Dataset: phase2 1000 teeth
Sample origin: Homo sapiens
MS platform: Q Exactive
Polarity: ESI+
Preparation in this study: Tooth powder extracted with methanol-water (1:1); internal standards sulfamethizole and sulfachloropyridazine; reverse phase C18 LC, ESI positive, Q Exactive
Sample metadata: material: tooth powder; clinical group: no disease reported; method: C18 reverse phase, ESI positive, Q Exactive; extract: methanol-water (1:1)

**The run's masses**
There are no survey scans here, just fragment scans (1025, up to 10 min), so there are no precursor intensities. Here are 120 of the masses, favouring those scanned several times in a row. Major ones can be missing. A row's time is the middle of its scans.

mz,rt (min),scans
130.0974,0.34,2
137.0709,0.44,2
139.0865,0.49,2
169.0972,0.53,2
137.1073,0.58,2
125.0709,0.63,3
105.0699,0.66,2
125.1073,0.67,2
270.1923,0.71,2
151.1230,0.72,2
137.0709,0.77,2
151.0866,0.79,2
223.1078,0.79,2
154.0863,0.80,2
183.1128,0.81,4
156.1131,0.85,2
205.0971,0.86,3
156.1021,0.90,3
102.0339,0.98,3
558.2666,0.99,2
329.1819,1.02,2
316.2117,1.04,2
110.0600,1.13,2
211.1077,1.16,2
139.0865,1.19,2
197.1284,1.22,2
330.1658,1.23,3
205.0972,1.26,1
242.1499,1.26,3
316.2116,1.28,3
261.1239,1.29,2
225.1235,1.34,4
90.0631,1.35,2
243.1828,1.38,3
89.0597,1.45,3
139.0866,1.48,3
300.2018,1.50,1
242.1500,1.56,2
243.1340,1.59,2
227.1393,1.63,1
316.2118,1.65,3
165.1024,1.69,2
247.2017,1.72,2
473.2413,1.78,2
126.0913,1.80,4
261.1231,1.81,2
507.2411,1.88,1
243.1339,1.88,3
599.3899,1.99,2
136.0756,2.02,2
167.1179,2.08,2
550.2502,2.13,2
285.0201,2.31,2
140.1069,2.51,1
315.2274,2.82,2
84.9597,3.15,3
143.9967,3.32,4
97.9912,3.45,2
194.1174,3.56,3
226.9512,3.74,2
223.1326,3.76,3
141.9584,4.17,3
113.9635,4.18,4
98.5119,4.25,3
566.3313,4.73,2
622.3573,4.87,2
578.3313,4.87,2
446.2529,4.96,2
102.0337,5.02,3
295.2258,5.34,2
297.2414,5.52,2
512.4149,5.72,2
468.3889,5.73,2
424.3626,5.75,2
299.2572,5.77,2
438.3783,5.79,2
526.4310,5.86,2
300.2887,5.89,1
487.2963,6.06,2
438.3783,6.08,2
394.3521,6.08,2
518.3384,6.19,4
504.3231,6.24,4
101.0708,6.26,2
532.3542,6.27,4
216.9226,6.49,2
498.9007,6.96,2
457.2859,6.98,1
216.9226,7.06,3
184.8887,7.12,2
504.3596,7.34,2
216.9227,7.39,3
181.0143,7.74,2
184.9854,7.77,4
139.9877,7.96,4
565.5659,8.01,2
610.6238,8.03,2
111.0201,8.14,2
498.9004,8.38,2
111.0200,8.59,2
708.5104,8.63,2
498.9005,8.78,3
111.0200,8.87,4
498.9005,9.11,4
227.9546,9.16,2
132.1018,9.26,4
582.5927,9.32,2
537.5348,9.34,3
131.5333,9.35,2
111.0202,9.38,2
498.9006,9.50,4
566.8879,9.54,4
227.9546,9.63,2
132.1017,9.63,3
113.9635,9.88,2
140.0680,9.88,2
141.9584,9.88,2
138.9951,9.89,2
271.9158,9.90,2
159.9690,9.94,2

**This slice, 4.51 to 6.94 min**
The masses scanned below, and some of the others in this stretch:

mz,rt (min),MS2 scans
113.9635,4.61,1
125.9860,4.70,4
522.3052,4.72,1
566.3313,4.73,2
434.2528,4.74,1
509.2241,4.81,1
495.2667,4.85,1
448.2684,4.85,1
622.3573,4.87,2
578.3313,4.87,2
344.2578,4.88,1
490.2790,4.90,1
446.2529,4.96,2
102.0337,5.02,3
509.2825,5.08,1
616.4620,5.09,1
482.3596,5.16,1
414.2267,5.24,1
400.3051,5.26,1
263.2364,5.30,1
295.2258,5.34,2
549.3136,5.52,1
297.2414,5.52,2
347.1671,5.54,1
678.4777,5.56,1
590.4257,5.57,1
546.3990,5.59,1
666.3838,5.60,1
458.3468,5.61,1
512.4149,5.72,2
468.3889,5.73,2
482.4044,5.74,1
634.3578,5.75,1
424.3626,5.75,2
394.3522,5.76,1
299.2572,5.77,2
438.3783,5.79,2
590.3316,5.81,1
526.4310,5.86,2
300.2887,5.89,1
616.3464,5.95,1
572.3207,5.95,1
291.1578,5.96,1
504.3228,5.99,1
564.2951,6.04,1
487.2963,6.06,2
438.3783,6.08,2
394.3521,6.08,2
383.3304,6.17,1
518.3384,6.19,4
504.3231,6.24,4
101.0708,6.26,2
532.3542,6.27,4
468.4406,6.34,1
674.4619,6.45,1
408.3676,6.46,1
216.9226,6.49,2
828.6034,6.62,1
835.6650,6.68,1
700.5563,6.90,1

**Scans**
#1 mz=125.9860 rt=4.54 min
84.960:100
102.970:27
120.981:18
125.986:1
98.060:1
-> Probably not a sample metabolite as such: calcium adduct ion, CaC3H4NO2+.

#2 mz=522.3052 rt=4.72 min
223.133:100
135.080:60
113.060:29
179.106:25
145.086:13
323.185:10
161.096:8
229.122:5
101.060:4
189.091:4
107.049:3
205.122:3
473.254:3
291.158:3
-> C28H44NO8+; most likely C28H40O8 as [M+NH4]+. No structure assigned.
Peaks: 323.185 = C18H27O5+ loss of C10H17NO3; 229.122 = C15H17O2+; 223.133 = C13H19O3+; 189.091 = C12H13O2+; 179.106 = C11H15O2+; 161.096 = C11H13O+; 145.086 = C7H13O3+; 135.080 = C9H11O+; 113.060 = C6H9O2+; 101.060 = C5H9O2+

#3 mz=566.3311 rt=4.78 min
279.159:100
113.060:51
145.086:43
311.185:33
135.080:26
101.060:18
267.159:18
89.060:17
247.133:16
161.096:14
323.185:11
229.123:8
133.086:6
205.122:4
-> C30H48NO9+; most likely C30H44O9 as [M+NH4]+. No structure assigned.
Peaks: 323.185 = C18H27O5+; 311.185 = C17H27O5+; 279.159 = C16H23O4+; 267.159 = C15H23O4+; 247.133 = C15H19O3+; 229.123 = C15H17O2+; 205.122 = C13H17O2+; 161.096 = C11H13O+; 145.086 = C7H13O3+; 135.080 = C9H11O+; 133.086 = C6H13O3+; 113.060 = C6H9O2+; 101.060 = C5H9O2+; 89.060 = C4H9O2+

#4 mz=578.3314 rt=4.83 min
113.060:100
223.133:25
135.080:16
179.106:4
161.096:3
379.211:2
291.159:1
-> C31H48NO9+; most likely C31H44O9 as [M+NH4]+. No structure assigned.
Peaks: 223.133 = C13H19O3+; 179.106 = C11H15O2+; 135.080 = C9H11O+; 113.060 = C6H9O2+
Possible structures for C31H44O9 [M+NH4]+ (probability): C=C(C)C(=O)OCCOCCOCCOCCOc1ccc(C(C)(C)c2ccc(OCCOCCO)cc2)cc1 (in silico): 18%; other: 82%

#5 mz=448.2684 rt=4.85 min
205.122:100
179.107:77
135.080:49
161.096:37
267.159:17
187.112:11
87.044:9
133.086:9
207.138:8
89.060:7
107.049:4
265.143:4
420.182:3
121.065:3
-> Best ion formula, uncertain: C25H38NO6+.
Peaks: 267.159 = C15H23O4+ loss of C10H15NO2; 207.138 = C13H19O2+; 205.122 = C13H17O2+; 187.112 = C13H15O+; 179.107 = C11H15O2+; 161.096 = C11H13O+; 135.080 = C9H11O+; 107.049 = C7H7O+; 87.044 = C4H7O2+

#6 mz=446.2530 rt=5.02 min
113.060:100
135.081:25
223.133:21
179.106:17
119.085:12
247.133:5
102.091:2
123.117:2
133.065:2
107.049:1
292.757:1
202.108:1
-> Ion formula C25H36NO6+; adduct and structure open. Likely class: Benzene and substituted derivatives.
Peaks: 247.133 = C15H19O3+ loss of C10H17NO3; 223.133 = C13H19O3+; 179.106 = C11H15O2+; 135.081 = C9H11O+; 119.085 = C9H11+; 113.060 = C6H9O2+

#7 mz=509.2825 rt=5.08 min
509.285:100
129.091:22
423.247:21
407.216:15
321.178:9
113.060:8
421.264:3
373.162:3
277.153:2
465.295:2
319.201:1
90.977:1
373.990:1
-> C24H42N2NaO8+; most likely C24H42N2O8 as [M+Na]+. No structure assigned. Likely class: Carboxylic acids and derivatives.
Peaks: 509.285 = precursor; 465.295 = C23H42N2NaO6+ loss of CO2; 423.247 = C20H36N2NaO6+ loss of C4H6O2; 407.216 = C19H32N2NaO6+ loss of C5H10O2; 321.178 = C15H26N2NaO4+ loss of C9H16O4; 319.201 = C18H27N2O3+; 277.153 = C13H22N2NaO3+; 129.091 = C7H13O2+; 113.060 = C6H9O2+

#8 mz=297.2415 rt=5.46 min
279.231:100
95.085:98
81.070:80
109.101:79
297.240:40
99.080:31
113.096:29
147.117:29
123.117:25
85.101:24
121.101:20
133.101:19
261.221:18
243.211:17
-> Ion formula C18H33O3+; adduct and structure open.
Peaks: 297.240 = precursor; 279.231 = C18H31O2+ loss of H2O; 261.221 = C18H29O+ loss of 2 H2O; 243.211 = C18H27+ loss of 3 H2O; 147.117 = C11H15+; 133.101 = C10H13+; 123.117 = C9H15+ loss of C9H18O3; 121.101 = C9H13+ loss of C9H20O3; 113.096 = C7H13O+ loss of C11H20O2; 109.101 = C8H13+ loss of C10H20O3; 99.080 = C6H11O+ loss of C12H22O2; 95.085 = C7H11+; 85.101 = C6H13+; 81.070 = C6H9+

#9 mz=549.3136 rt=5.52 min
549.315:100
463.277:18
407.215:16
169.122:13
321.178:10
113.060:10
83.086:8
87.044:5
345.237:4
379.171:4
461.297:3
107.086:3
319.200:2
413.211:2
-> C27H46N2NaO8+; most likely C27H46N2O8 as [M+Na]+. No structure assigned.
Peaks: 549.315 = precursor; 463.277 = C23H40N2NaO6+ loss of C4H6O2; 407.215 = C19H32N2NaO6+ loss of C8H14O2; 379.171 = C18H28NaO7+ loss of C9H18N2O; 321.178 = C15H26N2NaO4+; 319.200 = C16H28N2NaO3+; 169.122 = C10H17O2+; 113.060 = C6H9O2+; 107.086 = C8H11+; 87.044 = C4H7O2+; 83.086 = C6H11+

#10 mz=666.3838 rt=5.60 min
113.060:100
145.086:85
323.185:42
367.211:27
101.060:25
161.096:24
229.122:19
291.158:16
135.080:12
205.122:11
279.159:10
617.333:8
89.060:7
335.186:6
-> C35H56NO11+; most likely C35H52O11 as [M+NH4]+. No structure assigned.
Peaks: 617.333 = C34H49O10+; 367.211 = C20H31O6+; 335.186 = C19H27O5+; 323.185 = C18H27O5+; 291.158 = C17H23O4+; 279.159 = C16H23O4+; 229.122 = C15H17O2+; 205.122 = C13H17O2+; 161.096 = C11H13O+; 145.086 = C7H13O3+; 135.080 = C9H11O+; 113.060 = C6H9O2+; 101.060 = C5H9O2+; 89.060 = C4H9O2+

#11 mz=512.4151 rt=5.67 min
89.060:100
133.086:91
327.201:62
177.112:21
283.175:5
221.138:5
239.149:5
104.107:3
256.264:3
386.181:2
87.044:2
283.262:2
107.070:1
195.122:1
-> C26H58NO8+; most likely C26H54O8 as [M+NH4]+. No structure assigned.
Peaks: 327.201 = C14H31O8+ loss of C12H27N; 283.175 = C12H27O7+; 239.149 = C10H23O6+; 221.138 = C10H21O5+; 177.112 = C8H17O4+; 133.086 = C6H13O3+; 89.060 = C4H9O2+

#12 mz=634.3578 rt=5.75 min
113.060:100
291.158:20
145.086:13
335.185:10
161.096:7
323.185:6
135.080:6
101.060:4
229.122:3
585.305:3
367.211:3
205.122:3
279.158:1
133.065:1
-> C34H52NO10+; most likely C34H48O10 as [M+NH4]+. No structure assigned. Likely class: Benzene and substituted derivatives.
Peaks: 335.185 = C19H27O5+; 323.185 = C18H27O5+; 291.158 = C17H23O4+; 161.096 = C11H13O+; 145.086 = C7H13O3+; 135.080 = C9H11O+; 113.060 = C6H9O2+; 101.060 = C5H9O2+

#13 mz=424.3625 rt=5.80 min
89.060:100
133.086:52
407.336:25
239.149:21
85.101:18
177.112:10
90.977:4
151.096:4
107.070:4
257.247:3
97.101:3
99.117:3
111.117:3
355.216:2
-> [M+NH4]+ of C22H46O6; probably Laureth-5, CCCCCCCCCCCCOCCOCCOCCOCCOCCO or a near isomer.
Peaks: 407.336 = C22H47O6+ loss of NH3; 239.149 = C10H23O6+ loss of C12H27N; 151.096 = C6H15O4+; 85.101 = C6H13+

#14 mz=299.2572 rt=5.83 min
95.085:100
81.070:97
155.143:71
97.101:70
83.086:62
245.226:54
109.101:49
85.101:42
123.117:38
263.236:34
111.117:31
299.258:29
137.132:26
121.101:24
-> Ion formula C18H35O3+; adduct and structure open.
Peaks: 299.258 = precursor; 263.236 = C18H31O+ loss of 2 H2O; 245.226 = C18H29+ loss of 3 H2O; 155.143 = C10H19O+ loss of C8H16O2; 137.132 = C10H17+ loss of C8H18O3; 123.117 = C9H15+ loss of C9H20O3; 121.101 = C9H13+; 111.117 = C8H15+ loss of C10H20O3; 109.101 = C8H13+ loss of C10H22O3; 97.101 = C7H13+; 95.085 = C7H11+; 85.101 = C6H13+; 83.086 = C6H11+; 81.070 = C6H9+

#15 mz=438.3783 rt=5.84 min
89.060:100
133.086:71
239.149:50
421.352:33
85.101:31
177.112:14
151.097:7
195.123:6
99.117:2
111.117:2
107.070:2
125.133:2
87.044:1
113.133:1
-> C23H52NO6+; most likely C23H48O6 as [M+NH4]+. No structure assigned.
Peaks: 421.352 = C23H49O6+ loss of NH3; 239.149 = C10H23O6+ loss of C13H29N; 195.123 = C8H19O5+; 151.097 = C6H15O4+; 85.101 = C6H13+

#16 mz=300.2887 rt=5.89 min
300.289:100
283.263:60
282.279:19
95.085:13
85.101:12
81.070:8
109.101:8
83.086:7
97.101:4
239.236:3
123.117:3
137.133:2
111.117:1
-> [M+H]+ of C18H37NO2; probably Palmitoylethanolamide, CCCCCCCCCCCCCCCC(=O)NCCO or a near isomer.
Peaks: 300.289 = precursor; 283.263 = C18H35O2+ loss of NH3; 282.279 = C18H36NO+ loss of H2O; 239.236 = C16H31O+ loss of C2H7NO; 123.117 = C9H15+; 109.101 = C8H13+; 97.101 = C7H13+; 95.085 = C7H11+; 85.101 = C6H13+; 83.086 = C6H11+; 81.070 = C6H9+

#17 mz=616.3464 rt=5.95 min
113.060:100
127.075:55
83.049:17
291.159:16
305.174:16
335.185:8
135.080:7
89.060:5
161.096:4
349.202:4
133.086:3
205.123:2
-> Level 3: related to the [M+NH4]+ ion of a known compound, C=C(C)C(=O)OCCOCCOCCOc1ccc(C(C)(C)c2ccc(OCCOCCOCCOC(=O)C(=C)C)cc2)cc1, with -CH2O (-30.0106 Da). Ion C34H50NO9+, neutral C34H46O9. The link is tentative.
Peaks: 349.202 = C20H29O5+; 335.185 = C19H27O5+; 305.174 = C18H25O4+; 291.159 = C17H23O4+; 205.123 = C13H17O2+; 161.096 = C11H13O+; 135.080 = C9H11O+; 127.075 = C7H11O2+; 113.060 = C6H9O2+; 83.049 = C5H7O+

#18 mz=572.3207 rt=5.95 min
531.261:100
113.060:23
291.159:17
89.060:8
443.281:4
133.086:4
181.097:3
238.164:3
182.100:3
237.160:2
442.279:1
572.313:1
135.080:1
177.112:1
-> C32H46NO8+; most likely C32H42O8 as [M+NH4]+. No structure assigned. Much of the strong signal is not assigned to this ion.

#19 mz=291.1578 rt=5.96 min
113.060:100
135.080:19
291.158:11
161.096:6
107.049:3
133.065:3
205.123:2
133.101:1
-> Best ion formula, uncertain: C17H23O4+. Possibly formed in the source.
Peaks: 291.158 = precursor; 161.096 = C11H13O+ loss of C6H10O3; 135.080 = C9H11O+ loss of C8H12O3; 113.060 = C6H9O2+ loss of C11H14O2

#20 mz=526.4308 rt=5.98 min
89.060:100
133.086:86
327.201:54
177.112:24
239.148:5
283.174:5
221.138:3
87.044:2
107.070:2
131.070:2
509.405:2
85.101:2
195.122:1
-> C27H60NO8+; most likely C27H56O8 as [M+NH4]+. No structure assigned.
Peaks: 327.201 = C14H31O8+ loss of C13H29N; 283.174 = C12H27O7+; 239.148 = C10H23O6+
Possible structures for C27H56O8 [M+NH4]+ (probability): CCCCCCCCCCCCCOCCOCCOCCOCCOCCOCCOCCO: 19%; CCCCCCCCCCCC(C)OCCOCCOCCOCCOCCOCCOCCO (in silico): 10%; other: 71%

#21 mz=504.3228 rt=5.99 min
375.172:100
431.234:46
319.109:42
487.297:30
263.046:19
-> [M+NH4]+ of C29H43O4P; best candidate, uncertain: CC(C)(C)c1cc2c(c(C(C)(C)C)c1)OP(=O)(O)Oc1c(cc(C(C)(C)C)cc1C(C)(C)C)C2.
Peaks: 487.297 = C29H44O4P+ loss of NH3; 431.234 = C25H36O4P+ loss of C4H11N; 375.172 = C21H28O4P+ loss of C8H19N; 319.109 = C17H20O4P+ loss of C12H27N; 263.046 = C13H12O4P+
Possible structures for C29H43O4P [M+NH4]+ (probability): CC(C)(C)c1cc2c(c(C(C)(C)C)c1)OP(=O)(O)Oc1c(cc(C(C)(C)C)cc1C(C)(C)C)C2: 63%; other: 37%

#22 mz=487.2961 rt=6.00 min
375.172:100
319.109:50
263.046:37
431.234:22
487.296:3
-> Appears at about the same time as scan 21, and the two masses fit one molecule, C29H43O4P, as [M+NH4]+ there and [M+H]+ here. [M+H]+ of C29H43O4P; best candidate, uncertain: CC(C)(C)c1cc2c(c(C(C)(C)C)c1)OP(=O)(O)Oc1c(cc(C(C)(C)C)cc1C(C)(C)C)C2. Likely class: Organic phosphoric acids and derivatives.
Peaks: 487.296 = precursor; 431.234 = C25H36O4P+ loss of C4H8; 375.172 = C21H28O4P+ loss of C8H16; 319.109 = C17H20O4P+ loss of C12H24; 263.046 = C13H12O4P+
Possible structures for C29H43O4P [M+H]+ (probability): CC(C)(C)c1cc2c(c(C(C)(C)C)c1)OP(=O)(O)Oc1c(cc(C(C)(C)C)cc1C(C)(C)C)C2: 54%; CC(C)(C)c1ccc2c(C(C)(C)C)c1Cc1c(C(C)(C)C)ccc(c1C(C)(C)C)OP(=O)(O)O2: 4%; COP1(=O)Oc2c(cc(C(C)(C)C)cc2C(C)(C)C)-c2cc(C(C)(C)C)cc(C(C)(C)C)c2O1: 4%; CC(C)(C)c1cc2c(c(C(C)(C)C)c1)Cc1c(cc(C(C)(C)C)cc1C(C)(C)C)OP(=O)(O)O2: 4%; other: 34%

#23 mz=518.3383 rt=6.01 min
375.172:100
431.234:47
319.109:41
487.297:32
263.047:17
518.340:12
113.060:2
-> Ranked ion formulas (unconfirmed): C30H49NO4P+, score 0.47. Precursor loses CH5N to 487.297.

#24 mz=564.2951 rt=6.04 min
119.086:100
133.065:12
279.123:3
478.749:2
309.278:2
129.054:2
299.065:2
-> Best ion formula, uncertain: C33H42NO7+.
Peaks: 133.065 = C9H9O+; 119.086 = C9H11+

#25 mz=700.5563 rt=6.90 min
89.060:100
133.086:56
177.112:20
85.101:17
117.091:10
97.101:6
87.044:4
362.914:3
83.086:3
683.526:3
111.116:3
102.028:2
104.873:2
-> C36H78NO11+; most likely C36H74O11 as [M+NH4]+. No structure assigned.
Peaks: 177.112 = C8H17O4+; 133.086 = C6H13O3+; 117.091 = C6H13O2+; 97.101 = C7H13+; 89.060 = C4H9O2+; 87.044 = C4H7O2+; 85.101 = C6H13+
Possible structures for C36H74O11 [M+NH4]+ (probability): CCCCCCCCCCCCCCCCOCCOCCOCCOCCOCCOCCOCCOCCOCCOCCO: 50%; other: 50%

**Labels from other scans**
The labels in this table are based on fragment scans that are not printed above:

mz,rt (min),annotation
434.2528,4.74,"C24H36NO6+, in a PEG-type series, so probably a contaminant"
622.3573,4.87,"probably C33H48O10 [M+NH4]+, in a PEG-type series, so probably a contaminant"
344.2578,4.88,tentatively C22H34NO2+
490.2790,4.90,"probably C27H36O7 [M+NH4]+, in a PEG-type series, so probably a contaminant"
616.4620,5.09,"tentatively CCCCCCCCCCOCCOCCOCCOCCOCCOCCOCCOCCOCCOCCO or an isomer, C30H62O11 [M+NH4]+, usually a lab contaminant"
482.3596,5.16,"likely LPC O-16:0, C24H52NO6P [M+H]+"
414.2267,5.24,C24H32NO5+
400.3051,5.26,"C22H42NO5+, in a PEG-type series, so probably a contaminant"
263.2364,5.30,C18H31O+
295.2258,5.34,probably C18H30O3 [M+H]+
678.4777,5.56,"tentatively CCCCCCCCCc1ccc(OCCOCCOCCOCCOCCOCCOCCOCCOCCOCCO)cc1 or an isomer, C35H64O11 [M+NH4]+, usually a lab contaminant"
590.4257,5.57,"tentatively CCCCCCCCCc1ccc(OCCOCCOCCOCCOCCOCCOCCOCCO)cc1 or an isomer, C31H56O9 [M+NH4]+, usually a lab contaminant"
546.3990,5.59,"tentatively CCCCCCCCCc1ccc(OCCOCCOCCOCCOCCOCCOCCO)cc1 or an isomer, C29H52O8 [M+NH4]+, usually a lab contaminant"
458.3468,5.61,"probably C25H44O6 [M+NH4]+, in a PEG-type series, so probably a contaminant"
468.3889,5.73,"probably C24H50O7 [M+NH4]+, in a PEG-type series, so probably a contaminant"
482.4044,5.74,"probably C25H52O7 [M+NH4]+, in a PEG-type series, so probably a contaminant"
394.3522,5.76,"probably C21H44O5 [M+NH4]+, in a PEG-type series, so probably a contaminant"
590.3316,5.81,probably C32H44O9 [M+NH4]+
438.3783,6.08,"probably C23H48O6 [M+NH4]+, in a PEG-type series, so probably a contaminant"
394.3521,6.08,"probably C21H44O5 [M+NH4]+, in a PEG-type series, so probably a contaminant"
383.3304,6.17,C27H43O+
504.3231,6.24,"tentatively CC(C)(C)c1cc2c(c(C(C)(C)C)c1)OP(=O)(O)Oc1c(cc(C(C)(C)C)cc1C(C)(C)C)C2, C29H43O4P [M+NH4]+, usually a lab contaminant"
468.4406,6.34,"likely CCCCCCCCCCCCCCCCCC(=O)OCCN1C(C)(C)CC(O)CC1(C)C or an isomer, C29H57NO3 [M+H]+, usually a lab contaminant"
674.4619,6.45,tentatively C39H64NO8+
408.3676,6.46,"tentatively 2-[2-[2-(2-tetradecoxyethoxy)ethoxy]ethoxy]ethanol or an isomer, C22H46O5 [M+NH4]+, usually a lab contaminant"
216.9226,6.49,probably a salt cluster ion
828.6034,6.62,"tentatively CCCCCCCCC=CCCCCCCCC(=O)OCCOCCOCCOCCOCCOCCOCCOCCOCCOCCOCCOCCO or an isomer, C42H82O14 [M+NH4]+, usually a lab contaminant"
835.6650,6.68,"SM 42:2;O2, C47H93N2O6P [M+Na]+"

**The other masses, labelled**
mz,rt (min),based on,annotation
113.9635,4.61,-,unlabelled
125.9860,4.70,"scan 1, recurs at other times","probably a calcium adduct ion (perhaps background, or a peak's tail)"
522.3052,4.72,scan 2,"probably C28H40O8 [M+NH4]+, in a PEG-type series, so probably a contaminant"
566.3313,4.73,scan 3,"probably C30H44O9 [M+NH4]+, in a PEG-type series, so probably a contaminant"
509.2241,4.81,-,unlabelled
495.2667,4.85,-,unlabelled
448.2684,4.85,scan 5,tentatively C25H38NO6+
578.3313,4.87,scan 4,"probably C31H44O9 [M+NH4]+, in a PEG-type series, so probably a contaminant"
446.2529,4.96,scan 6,"C25H36NO6+, in a PEG-type series, so probably a contaminant"
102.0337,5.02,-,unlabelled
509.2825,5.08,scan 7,probably C24H42N2O8 [M+Na]+
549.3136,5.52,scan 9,probably C27H46N2O8 [M+Na]+
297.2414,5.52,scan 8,C18H33O3+
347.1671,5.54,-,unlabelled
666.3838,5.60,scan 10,probably C35H52O11 [M+NH4]+
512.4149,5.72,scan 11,"probably C26H54O8 [M+NH4]+, in a PEG-type series, so probably a contaminant"
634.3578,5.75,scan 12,probably C34H48O10 [M+NH4]+
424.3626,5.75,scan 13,"likely Laureth-5 or an isomer, C22H46O6 [M+NH4]+, usually a lab contaminant"
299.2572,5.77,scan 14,C18H35O3+
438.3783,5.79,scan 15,"probably C23H48O6 [M+NH4]+, in a PEG-type series, so probably a contaminant"
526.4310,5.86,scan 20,"probably C27H56O8 [M+NH4]+, in a PEG-type series, so probably a contaminant"
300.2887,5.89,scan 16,"likely Palmitoylethanolamide or an isomer, C18H37NO2 [M+H]+"
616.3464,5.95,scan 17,probably C34H46O9 [M+NH4]+
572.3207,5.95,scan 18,probably C32H42O8 [M+NH4]+ (the spectrum may be mixed)
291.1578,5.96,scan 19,tentatively C17H23O4+
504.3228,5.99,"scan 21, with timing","probably [M+NH4]+ of the molecule that gives 487.2963 (C29H43O4P), usually a lab contaminant"
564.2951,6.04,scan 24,tentatively C33H42NO7+
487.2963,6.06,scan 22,"tentatively CC(C)(C)c1cc2c(c(C(C)(C)C)c1)OP(=O)(O)Oc1c(cc(C(C)(C)C)cc1C(C)(C)C)C2, C29H43O4P [M+H]+, usually a lab contaminant"
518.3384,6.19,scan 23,unlabelled
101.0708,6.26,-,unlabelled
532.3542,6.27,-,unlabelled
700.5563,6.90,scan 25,"probably C36H74O11 [M+NH4]+, in a PEG-type series, so probably a contaminant"

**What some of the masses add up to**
- At 6.06 min, 2 masses probably come from one molecule, tentatively CC(C)(C)c1cc2c(c(C(C)(C)C)c1)OP(=O)(O)Oc1c(cc(C(C)(C)C)cc1C(C)(C)C)C2 (C29H43O4P), usually a lab contaminant: 487.2963 [M+H]+ and 504.3228 [M+NH4]+.